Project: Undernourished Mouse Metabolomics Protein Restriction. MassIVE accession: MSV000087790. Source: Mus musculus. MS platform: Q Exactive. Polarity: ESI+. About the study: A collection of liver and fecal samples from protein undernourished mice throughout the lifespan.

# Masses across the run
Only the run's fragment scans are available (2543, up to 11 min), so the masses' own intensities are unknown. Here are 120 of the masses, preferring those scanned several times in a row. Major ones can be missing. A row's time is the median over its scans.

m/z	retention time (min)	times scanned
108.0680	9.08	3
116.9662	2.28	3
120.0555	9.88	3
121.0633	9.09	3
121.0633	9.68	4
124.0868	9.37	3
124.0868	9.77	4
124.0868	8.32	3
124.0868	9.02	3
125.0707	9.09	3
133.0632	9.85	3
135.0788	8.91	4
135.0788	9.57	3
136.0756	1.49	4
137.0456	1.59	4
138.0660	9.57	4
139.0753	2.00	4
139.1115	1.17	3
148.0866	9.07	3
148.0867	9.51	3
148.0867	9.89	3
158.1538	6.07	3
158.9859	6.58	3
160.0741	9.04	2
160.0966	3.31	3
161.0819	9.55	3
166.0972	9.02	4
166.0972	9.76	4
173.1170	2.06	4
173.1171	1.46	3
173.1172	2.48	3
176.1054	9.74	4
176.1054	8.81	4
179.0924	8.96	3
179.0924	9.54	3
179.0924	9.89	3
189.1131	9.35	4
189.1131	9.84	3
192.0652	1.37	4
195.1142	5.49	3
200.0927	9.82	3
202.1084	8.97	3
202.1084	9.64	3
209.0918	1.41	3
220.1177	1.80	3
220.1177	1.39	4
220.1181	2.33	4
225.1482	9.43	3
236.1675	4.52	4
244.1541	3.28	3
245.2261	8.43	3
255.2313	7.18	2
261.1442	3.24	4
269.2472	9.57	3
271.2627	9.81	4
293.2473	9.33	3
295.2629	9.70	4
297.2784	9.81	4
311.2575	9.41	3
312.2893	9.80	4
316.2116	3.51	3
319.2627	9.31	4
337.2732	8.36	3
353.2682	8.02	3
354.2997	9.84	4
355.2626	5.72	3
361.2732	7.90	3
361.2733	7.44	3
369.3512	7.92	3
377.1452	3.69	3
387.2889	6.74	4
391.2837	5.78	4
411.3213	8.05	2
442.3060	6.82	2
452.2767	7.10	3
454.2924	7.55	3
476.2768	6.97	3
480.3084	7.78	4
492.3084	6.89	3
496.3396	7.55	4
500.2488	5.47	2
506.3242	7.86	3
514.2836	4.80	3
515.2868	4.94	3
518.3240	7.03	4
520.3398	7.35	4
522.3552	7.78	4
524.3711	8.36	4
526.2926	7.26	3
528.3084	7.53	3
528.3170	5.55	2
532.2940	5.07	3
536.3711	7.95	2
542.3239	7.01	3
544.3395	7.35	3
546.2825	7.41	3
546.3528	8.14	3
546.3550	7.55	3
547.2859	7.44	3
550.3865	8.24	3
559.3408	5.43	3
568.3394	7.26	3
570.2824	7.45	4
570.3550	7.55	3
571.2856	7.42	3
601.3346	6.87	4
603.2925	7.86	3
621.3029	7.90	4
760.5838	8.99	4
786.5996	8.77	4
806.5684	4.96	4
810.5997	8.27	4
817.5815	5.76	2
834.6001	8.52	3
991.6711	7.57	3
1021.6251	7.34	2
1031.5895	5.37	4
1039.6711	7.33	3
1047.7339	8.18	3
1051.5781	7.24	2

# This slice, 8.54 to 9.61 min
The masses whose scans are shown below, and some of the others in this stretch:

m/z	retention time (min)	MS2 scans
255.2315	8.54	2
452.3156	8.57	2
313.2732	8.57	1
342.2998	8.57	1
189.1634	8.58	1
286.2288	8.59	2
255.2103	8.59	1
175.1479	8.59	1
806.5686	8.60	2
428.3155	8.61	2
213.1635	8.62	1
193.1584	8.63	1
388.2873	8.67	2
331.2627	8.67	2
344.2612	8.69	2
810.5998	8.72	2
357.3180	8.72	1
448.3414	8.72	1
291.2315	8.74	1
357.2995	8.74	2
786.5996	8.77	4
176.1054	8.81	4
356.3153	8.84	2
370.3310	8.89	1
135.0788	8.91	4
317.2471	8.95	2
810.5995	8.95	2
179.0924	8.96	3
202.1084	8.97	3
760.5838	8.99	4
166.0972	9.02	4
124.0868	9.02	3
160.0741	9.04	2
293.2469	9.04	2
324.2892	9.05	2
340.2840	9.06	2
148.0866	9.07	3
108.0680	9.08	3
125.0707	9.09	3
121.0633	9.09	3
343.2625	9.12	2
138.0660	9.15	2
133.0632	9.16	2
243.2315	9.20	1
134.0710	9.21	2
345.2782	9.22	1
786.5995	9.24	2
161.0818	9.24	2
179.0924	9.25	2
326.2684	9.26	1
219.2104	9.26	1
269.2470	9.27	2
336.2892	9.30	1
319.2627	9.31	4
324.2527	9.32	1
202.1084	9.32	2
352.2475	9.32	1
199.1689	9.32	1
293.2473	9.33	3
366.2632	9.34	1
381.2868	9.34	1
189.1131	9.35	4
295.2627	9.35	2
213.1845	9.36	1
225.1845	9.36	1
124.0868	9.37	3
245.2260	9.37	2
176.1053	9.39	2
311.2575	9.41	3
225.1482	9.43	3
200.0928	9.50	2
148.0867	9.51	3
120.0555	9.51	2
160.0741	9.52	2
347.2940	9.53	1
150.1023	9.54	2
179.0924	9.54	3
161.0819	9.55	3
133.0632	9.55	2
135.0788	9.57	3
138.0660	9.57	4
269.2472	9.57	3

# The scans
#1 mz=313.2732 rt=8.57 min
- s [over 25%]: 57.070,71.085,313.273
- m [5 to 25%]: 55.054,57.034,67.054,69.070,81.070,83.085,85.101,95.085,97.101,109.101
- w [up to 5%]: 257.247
Ion formula C19H37O3+; adduct and structure open.
Annotated peaks: 313.273: C19H37O3+ precursor; 257.247: C16H33O2+; 109.101: C8H13+; 97.101: C7H13+; 95.085: C7H11+; 85.101: C6H13+; 83.085: C6H11+; 81.070: C6H9+; 71.085: C5H11+; 69.070: C5H9+; 67.054: C5H7+; 57.070: C4H9+; 57.034: C3H5O+; 55.054: C4H7+

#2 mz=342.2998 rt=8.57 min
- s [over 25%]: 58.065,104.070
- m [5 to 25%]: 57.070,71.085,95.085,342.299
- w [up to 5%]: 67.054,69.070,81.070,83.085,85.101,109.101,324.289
C20H40NO3+; most likely C20H39NO3 as [M+H]+. No structure assigned. Likely class: Carboxylic acids and derivatives.
Annotated peaks: 342.299: C20H40NO3+ precursor; 104.070: C4H10NO2+; 95.085: C7H11+; 71.085: C5H11+; 58.065: C3H8N+; 57.070: C4H9+

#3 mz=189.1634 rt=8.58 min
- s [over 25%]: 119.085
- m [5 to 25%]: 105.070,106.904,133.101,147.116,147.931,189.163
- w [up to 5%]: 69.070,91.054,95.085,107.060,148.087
Ion formula C14H21+; adduct and structure open.
Annotated peaks: 189.163: C14H21+ precursor; 147.116: C11H15+; 133.101: C10H13+; 119.085: C9H11+; 105.070: C8H9+; 91.054: C7H7+

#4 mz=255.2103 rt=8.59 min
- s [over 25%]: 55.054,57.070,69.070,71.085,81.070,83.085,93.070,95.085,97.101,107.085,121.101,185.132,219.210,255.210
Best ion formula, uncertain: C19H27+.
Annotated peaks: 255.210: C19H27+ precursor; 185.132: C14H17+; 121.101: C9H13+; 107.085: C8H11+; 97.101: C7H13+; 95.085: C7H11+; 93.070: C7H9+; 83.085: C6H11+; 81.070: C6H9+; 71.085: C5H11+; 69.070: C5H9+; 57.070: C4H9+; 55.054: C4H7+

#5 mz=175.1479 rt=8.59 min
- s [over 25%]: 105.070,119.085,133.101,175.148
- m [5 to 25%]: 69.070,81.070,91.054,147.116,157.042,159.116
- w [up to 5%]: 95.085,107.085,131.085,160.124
Ion formula C13H19+; adduct and structure open.
Annotated peaks: 175.148: C13H19+ precursor; 160.124: C12H16+•; 159.116: C12H15+; 147.116: C11H15+; 133.101: C10H13+; 131.085: C10H11+; 119.085: C9H11+; 107.085: C8H11+; 105.070: C8H9+; 95.085: C7H11+; 91.054: C7H7+; 81.070: C6H9+; 69.070: C5H9+
Possible structures for C13H20O [M+H-H2O]+ (probability): 2,5,5-trimethyl-1,3,6,7-tetrahydronaphthalen-2-ol, CC1(O)CC=C2C(=CCCC2(C)C)C1 (0.12); CC1=CC2=CC(O)CC(C)(C)C2CC1 (in silico) (0.03); none of these (0.85)

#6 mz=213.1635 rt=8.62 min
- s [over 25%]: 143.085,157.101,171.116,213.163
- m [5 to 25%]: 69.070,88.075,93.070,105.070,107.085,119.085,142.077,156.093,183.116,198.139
Ion formula C16H21+; adduct and structure open.
Annotated peaks: 213.163: C16H21+ precursor; 198.139: C15H18+•; 183.116: C14H15+; 171.116: C13H15+; 157.101: C12H13+; 143.085: C11H11+; 142.077: C11H10+•; 119.085: C9H11+; 107.085: C8H11+; 105.070: C8H9+; 93.070: C7H9+; 69.070: C5H9+

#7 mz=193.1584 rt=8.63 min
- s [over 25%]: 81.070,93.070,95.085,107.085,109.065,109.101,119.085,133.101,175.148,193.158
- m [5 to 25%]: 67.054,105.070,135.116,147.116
Ion formula C13H21O+; adduct and structure open.
Annotated peaks: 193.158: C13H21O+ precursor; 175.148: C13H19+; 147.116: C11H15+; 135.116: C10H15+; 133.101: C10H13+; 119.085: C9H11+; 109.101: C8H13+; 109.065: C7H9O+; 107.085: C8H11+; 105.070: C8H9+; 95.085: C7H11+; 93.070: C7H9+; 81.070: C6H9+; 67.054: C5H7+

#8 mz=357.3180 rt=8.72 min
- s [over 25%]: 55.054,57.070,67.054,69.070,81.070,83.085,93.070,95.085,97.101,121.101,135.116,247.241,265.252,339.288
Low-mass fragments fit 135.116 C10H15+, 121.101 C9H13+, 97.101 C7H13+, 95.085 C7H11+, 93.070 C7H9+, 83.085 C6H11+, 81.070 C6H9+, 69.070 C5H9+, 67.054 C5H7+, 57.070 C4H9+, 55.054 C4H7+. No confident formula. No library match.

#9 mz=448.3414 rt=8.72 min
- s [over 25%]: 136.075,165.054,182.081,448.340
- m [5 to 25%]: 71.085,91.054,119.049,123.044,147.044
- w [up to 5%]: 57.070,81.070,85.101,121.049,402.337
Level 2: C27H45NO4 | [M+H]+ | CCCCCCCCCCCCCCCCCC(=O)NC(Cc1ccc(O)cc1)C(=O)O Chain isomers are possible.
Annotated peaks: 448.340: C27H46NO4+ precursor; 402.337: C26H44NO2+; 182.081: C9H12NO3+; 165.054: C9H9O3+; 147.044: C9H7O2+; 136.075: C8H10NO+; 123.044: C7H7O2+; 119.049: C8H7O+; 91.054: C7H7+; 85.101: C6H13+; 81.070: C6H9+; 71.085: C5H11+

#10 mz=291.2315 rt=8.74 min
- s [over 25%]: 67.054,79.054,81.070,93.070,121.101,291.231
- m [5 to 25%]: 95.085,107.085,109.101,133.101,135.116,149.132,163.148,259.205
Ion formula C19H31O2+; adduct and structure open.
Annotated peaks: 291.231: C19H31O2+ precursor; 259.205: C18H27O+; 163.148: C12H19+; 149.132: C11H17+; 135.116: C10H15+; 133.101: C10H13+; 121.101: C9H13+; 109.101: C8H13+; 107.085: C8H11+; 95.085: C7H11+; 93.070: C7H9+; 81.070: C6H9+; 79.054: C6H7+; 67.054: C5H7+

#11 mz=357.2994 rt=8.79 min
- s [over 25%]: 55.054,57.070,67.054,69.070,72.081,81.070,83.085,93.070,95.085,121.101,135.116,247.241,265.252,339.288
[M+H]+ of MG 18:1, C21H40O4.
Annotated peaks: 339.288: C21H39O3+; 265.252: C18H33O+; 247.241: C18H31+; 135.116: C10H15+; 121.101: C9H13+; 95.085: C7H11+; 93.070: C7H9+; 83.085: C6H11+; 81.070: C6H9+; 69.070: C5H9+; 67.054: C5H7+; 57.070: C4H9+; 55.054: C4H7+

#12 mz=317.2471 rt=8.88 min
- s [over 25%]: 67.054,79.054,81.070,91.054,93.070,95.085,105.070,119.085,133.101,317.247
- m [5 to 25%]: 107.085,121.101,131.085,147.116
Ion formula C21H33O2+; adduct and structure open.
Annotated peaks: 317.247: C21H33O2+ precursor; 147.116: C11H15+; 133.101: C10H13+; 131.085: C10H11+; 121.101: C9H13+; 119.085: C9H11+; 107.085: C8H11+; 105.070: C8H9+; 95.085: C7H11+; 93.070: C7H9+; 91.054: C7H7+; 81.070: C6H9+; 79.054: C6H7+; 67.054: C5H7+

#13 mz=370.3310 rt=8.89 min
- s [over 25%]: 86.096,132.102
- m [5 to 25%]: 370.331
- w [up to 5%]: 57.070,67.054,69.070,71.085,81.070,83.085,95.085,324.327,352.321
C22H44NO3+; most likely C22H43NO3 as [M+H]+. No structure assigned.
Annotated peaks: 370.331: C22H44NO3+ precursor; 132.102: C6H14NO2+; 86.096: C5H12N+; 57.070: C4H9+

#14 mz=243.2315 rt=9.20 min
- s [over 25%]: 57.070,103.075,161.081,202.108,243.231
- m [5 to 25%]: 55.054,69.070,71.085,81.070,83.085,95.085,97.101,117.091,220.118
C15H31O2+; most likely C15H30O2 as [M+H]+. No structure assigned. Likely class: Fatty Acyls.
Annotated peaks: 243.231: C15H31O2+ precursor; 117.091: C6H13O2+; 103.075: C5H11O2+; 97.101: C7H13+; 95.085: C7H11+; 83.085: C6H11+; 81.070: C6H9+; 71.085: C5H11+; 69.070: C5H9+; 57.070: C4H9+; 55.054: C4H7+

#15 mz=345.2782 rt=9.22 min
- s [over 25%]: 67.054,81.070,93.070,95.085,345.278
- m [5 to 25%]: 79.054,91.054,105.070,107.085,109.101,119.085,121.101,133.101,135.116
Ion formula C23H37O2+; adduct and structure open.
Annotated peaks: 345.278: C23H37O2+ precursor; 135.116: C10H15+; 133.101: C10H13+; 121.101: C9H13+; 119.085: C9H11+; 109.101: C8H13+; 107.085: C8H11+; 105.070: C8H9+; 95.085: C7H11+; 93.070: C7H9+; 91.054: C7H7+; 81.070: C6H9+; 79.054: C6H7+; 67.054: C5H7+

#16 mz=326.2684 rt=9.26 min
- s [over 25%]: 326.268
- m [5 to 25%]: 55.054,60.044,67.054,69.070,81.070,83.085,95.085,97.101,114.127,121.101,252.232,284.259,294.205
Ion formula C19H36NO3+; adduct and structure open.
Annotated peaks: 326.268: C19H36NO3+ precursor; 284.259: C17H34NO2+; 252.232: C16H30NO+; 121.101: C9H13+; 114.127: C7H16N+; 97.101: C7H13+; 95.085: C7H11+; 83.085: C6H11+; 81.070: C6H9+; 69.070: C5H9+; 67.054: C5H7+; 60.044: C2H6NO+; 55.054: C4H7+

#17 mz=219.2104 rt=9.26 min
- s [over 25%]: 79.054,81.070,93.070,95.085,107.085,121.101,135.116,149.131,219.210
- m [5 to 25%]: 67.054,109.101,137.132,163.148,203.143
Ion formula C16H27+; adduct and structure open.
Annotated peaks: 219.210: C16H27+ precursor; 163.148: C12H19+; 149.131: C11H17+; 137.132: C10H17+; 135.116: C10H15+; 121.101: C9H13+; 109.101: C8H13+; 107.085: C8H11+; 95.085: C7H11+; 93.070: C7H9+; 81.070: C6H9+; 79.054: C6H7+; 67.054: C5H7+

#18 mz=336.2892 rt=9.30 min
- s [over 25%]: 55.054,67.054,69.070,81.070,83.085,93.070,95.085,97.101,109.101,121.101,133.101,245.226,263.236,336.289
Ion formula C21H38NO2+; adduct and structure open.
Annotated peaks: 336.289: C21H38NO2+ precursor; 263.236: C18H31O+; 245.226: C18H29+; 133.101: C10H13+; 121.101: C9H13+; 109.101: C8H13+; 97.101: C7H13+; 95.085: C7H11+; 93.070: C7H9+; 83.085: C6H11+; 81.070: C6H9+; 69.070: C5H9+; 67.054: C5H7+; 55.054: C4H7+

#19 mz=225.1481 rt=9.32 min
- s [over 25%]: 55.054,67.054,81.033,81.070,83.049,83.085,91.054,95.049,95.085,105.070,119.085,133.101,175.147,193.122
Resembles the [M+H-H2O]+ spectrum of FA 18:3;O2 (m/z 293.2111); the precursor differs by -C5H8. (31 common, 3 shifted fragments) That gives C13H21O3+. Treat the relationship as a lead only.
Annotated peaks: 133.101: C10H13+; 119.085: C9H11+; 105.070: C8H9+; 95.085: C7H11+; 95.049: C6H7O+; 91.054: C7H7+; 83.085: C6H11+; 83.049: C5H7O+; 81.070: C6H9+; 81.033: C5H5O+; 67.054: C5H7+; 55.054: C4H7+

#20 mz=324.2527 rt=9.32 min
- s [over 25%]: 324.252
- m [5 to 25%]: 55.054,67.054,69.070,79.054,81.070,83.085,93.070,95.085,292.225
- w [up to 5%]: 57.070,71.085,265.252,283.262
Ion formula C19H34NO3+; adduct and structure open.
Annotated peaks: 324.252: C19H34NO3+ precursor; 265.252: C18H33O+; 95.085: C7H11+; 93.070: C7H9+; 83.085: C6H11+; 81.070: C6H9+; 79.054: C6H7+; 71.085: C5H11+; 69.070: C5H9+; 67.054: C5H7+; 57.070: C4H9+; 55.054: C4H7+

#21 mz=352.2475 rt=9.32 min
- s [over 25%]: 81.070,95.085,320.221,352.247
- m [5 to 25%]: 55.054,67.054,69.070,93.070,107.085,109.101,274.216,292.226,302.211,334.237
Ion formula C20H34NO4+; adduct and structure open.
Annotated peaks: 352.247: C20H34NO4+ precursor; 334.237: C20H32NO3+; 320.221: C19H30NO3+; 302.211: C19H28NO2+; 292.226: C18H30NO2+; 274.216: C18H28NO+; 109.101: C8H13+; 107.085: C8H11+; 95.085: C7H11+; 93.070: C7H9+; 81.070: C6H9+; 69.070: C5H9+; 67.054: C5H7+; 55.054: C4H7+

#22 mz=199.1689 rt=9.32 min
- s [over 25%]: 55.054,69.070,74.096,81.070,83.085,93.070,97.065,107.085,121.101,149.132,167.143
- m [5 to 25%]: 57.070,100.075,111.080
Ion formula C12H23O2+; adduct and structure open.
Annotated peaks: 167.143: C11H19O+; 149.132: C11H17+; 121.101: C9H13+; 111.080: C7H11O+; 107.085: C8H11+; 97.065: C6H9O+; 93.070: C7H9+; 83.085: C6H11+; 81.070: C6H9+; 69.070: C5H9+; 57.070: C4H9+; 55.054: C4H7+

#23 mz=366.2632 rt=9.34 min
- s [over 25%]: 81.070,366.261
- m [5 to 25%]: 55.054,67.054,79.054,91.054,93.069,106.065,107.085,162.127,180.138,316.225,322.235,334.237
Ion formula C21H36NO4+; adduct and structure open.
Annotated peaks: 366.261: C21H36NO4+ precursor; 334.237: C20H32NO3+; 180.138: C11H18NO+; 162.127: C11H16N+; 107.085: C8H11+; 106.065: C7H8N+; 93.069: C7H9+; 91.054: C7H7+; 81.070: C6H9+; 79.054: C6H7+; 67.054: C5H7+; 55.054: C4H7+

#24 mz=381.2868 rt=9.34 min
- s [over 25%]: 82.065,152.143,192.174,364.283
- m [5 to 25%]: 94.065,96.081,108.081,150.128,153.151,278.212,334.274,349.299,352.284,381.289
Low-mass fragments fit 152.143 C10H18N+, 150.128 C10H16N+, 108.081 C7H10N+, 96.081 C6H10N+, 94.065 C6H8N+, 82.065 C5H8N+. No confident formula. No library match.

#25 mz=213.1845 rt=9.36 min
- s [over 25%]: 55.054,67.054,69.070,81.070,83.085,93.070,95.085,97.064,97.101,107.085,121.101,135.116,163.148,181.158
Ion formula C13H25O2+; adduct and structure open.
Annotated peaks: 181.158: C12H21O+; 163.148: C12H19+; 135.116: C10H15+; 107.085: C8H11+; 97.101: C7H13+; 97.064: C6H9O+; 95.085: C7H11+; 93.070: C7H9+; 83.085: C6H11+; 81.070: C6H9+; 69.070: C5H9+; 67.054: C5H7+; 55.054: C4H7+
Possible structures for C13H26O3 [M+H-H2O]+ (probability): methyl 5-hydroxydodecanoate, CCCCCCCC(O)CCCC(=O)OC (0.07); methyl 10-hydroxydodecanoate, CCC(O)CCCCCCCCC(=O)OC (0.05); methyl 4-hydroxydodecanoate, CCCCCCCCC(O)CCC(=O)OC (0.03); none of these (0.85)

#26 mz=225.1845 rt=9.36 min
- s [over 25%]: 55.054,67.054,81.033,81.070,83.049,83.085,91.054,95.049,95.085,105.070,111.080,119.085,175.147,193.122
Ion formula C14H25O2+; adduct and structure open. Likely class: Fatty Acyls.
Annotated peaks: 175.147: C13H19+; 119.085: C9H11+; 111.080: C7H11O+; 105.070: C8H9+; 95.085: C7H11+; 95.049: C6H7O+; 91.054: C7H7+; 83.085: C6H11+; 83.049: C5H7O+; 81.070: C6H9+; 81.033: C5H5O+; 67.054: C5H7+; 55.054: C4H7+

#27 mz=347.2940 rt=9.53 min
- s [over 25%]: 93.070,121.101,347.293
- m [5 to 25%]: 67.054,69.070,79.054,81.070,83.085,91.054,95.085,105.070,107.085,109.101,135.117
Likely the lipid FA 23:4 (C23H38O2, [M+H]+).
Annotated peaks: 347.293: C23H39O2+ precursor; 135.117: C10H15+; 121.101: C9H13+; 109.101: C8H13+; 107.085: C8H11+; 105.070: C8H9+; 95.085: C7H11+; 93.070: C7H9+; 91.054: C7H7+; 83.085: C6H11+; 81.070: C6H9+; 79.054: C6H7+; 69.070: C5H9+; 67.054: C5H7+

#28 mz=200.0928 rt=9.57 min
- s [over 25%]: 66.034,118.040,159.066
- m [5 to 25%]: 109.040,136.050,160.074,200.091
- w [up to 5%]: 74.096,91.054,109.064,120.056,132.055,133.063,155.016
Ion formula C10H10N5+; adduct and structure open.
Annotated peaks: 200.091: C10H10N5+ precursor; 160.074: C8H8N4+•; 159.066: C8H7N4+; 118.040: C6H4N3+; 66.034: C4H4N+

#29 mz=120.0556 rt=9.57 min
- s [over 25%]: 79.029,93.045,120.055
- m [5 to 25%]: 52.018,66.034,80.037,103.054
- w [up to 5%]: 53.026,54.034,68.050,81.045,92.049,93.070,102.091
Ion formula C6H6N3+; adduct and structure open.
Annotated peaks: 120.055: C6H6N3+ precursor; 93.045: C5H5N2+; 80.037: C4H4N2+•; 79.029: C4H3N2+; 66.034: C4H4N+; 54.034: C3H4N+; 52.018: C3H2N+

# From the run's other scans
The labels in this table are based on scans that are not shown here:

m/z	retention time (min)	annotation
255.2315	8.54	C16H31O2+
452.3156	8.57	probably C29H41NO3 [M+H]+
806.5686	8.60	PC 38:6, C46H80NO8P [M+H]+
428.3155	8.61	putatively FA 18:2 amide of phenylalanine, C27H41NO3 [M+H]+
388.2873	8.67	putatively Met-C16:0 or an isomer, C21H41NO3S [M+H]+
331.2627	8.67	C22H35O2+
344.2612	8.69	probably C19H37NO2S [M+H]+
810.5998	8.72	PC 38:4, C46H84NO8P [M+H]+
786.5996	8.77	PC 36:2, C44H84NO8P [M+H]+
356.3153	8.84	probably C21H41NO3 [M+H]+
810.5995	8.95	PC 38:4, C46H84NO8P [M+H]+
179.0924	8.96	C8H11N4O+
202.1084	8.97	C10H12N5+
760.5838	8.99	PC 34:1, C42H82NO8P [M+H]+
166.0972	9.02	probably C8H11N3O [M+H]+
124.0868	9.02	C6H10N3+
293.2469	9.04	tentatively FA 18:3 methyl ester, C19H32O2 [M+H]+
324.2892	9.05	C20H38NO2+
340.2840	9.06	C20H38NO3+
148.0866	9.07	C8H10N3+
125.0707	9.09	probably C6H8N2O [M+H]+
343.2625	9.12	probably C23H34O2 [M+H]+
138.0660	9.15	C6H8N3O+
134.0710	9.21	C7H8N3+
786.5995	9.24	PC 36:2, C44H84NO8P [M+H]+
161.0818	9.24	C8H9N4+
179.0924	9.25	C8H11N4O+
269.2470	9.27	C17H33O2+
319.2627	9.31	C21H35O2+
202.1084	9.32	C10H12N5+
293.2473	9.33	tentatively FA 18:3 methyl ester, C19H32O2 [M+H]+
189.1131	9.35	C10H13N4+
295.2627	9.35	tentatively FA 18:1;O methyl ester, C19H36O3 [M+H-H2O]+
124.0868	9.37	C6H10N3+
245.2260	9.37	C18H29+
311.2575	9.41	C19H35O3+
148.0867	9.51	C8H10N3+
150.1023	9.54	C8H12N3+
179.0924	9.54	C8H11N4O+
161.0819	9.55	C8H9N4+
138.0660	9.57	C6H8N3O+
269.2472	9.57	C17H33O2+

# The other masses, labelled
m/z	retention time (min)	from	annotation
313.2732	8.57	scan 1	C19H37O3+
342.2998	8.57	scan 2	probably C20H39NO3 [M+H]+
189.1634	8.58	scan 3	C14H21+
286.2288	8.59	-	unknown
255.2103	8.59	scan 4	tentatively C19H27+
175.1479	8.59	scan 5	C13H19+
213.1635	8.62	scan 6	C16H21+
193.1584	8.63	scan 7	C13H21O+
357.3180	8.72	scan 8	unknown
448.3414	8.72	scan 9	putatively CCCCCCCCCCCCCCCCCC(=O)NC(Cc1ccc(O)cc1)C(=O)O or an isomer, C27H45NO4 [M+H]+
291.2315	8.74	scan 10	C19H31O2+
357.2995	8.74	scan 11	MG 18:1, C21H40O4 [M+H]+
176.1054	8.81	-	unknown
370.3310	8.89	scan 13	probably C22H43NO3 [M+H]+
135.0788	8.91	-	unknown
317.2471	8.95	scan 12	C21H33O2+
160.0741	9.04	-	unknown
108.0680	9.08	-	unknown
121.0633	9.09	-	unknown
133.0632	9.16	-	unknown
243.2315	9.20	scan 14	probably C15H30O2 [M+H]+
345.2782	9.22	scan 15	C23H37O2+
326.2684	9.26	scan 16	C19H36NO3+
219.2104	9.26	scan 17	C16H27+
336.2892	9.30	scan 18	C21H38NO2+
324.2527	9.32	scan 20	C19H34NO3+
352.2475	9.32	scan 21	C20H34NO4+
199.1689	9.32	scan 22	C12H23O2+
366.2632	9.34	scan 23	C21H36NO4+
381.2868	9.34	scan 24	unknown
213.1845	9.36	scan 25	C13H25O2+
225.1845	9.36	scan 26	C14H25O2+
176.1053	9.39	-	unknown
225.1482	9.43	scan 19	C13H21O3+
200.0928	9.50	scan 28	C10H10N5+
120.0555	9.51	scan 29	C6H6N3+
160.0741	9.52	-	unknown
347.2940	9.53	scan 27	likely FA 23:4, C23H38O2 [M+H]+
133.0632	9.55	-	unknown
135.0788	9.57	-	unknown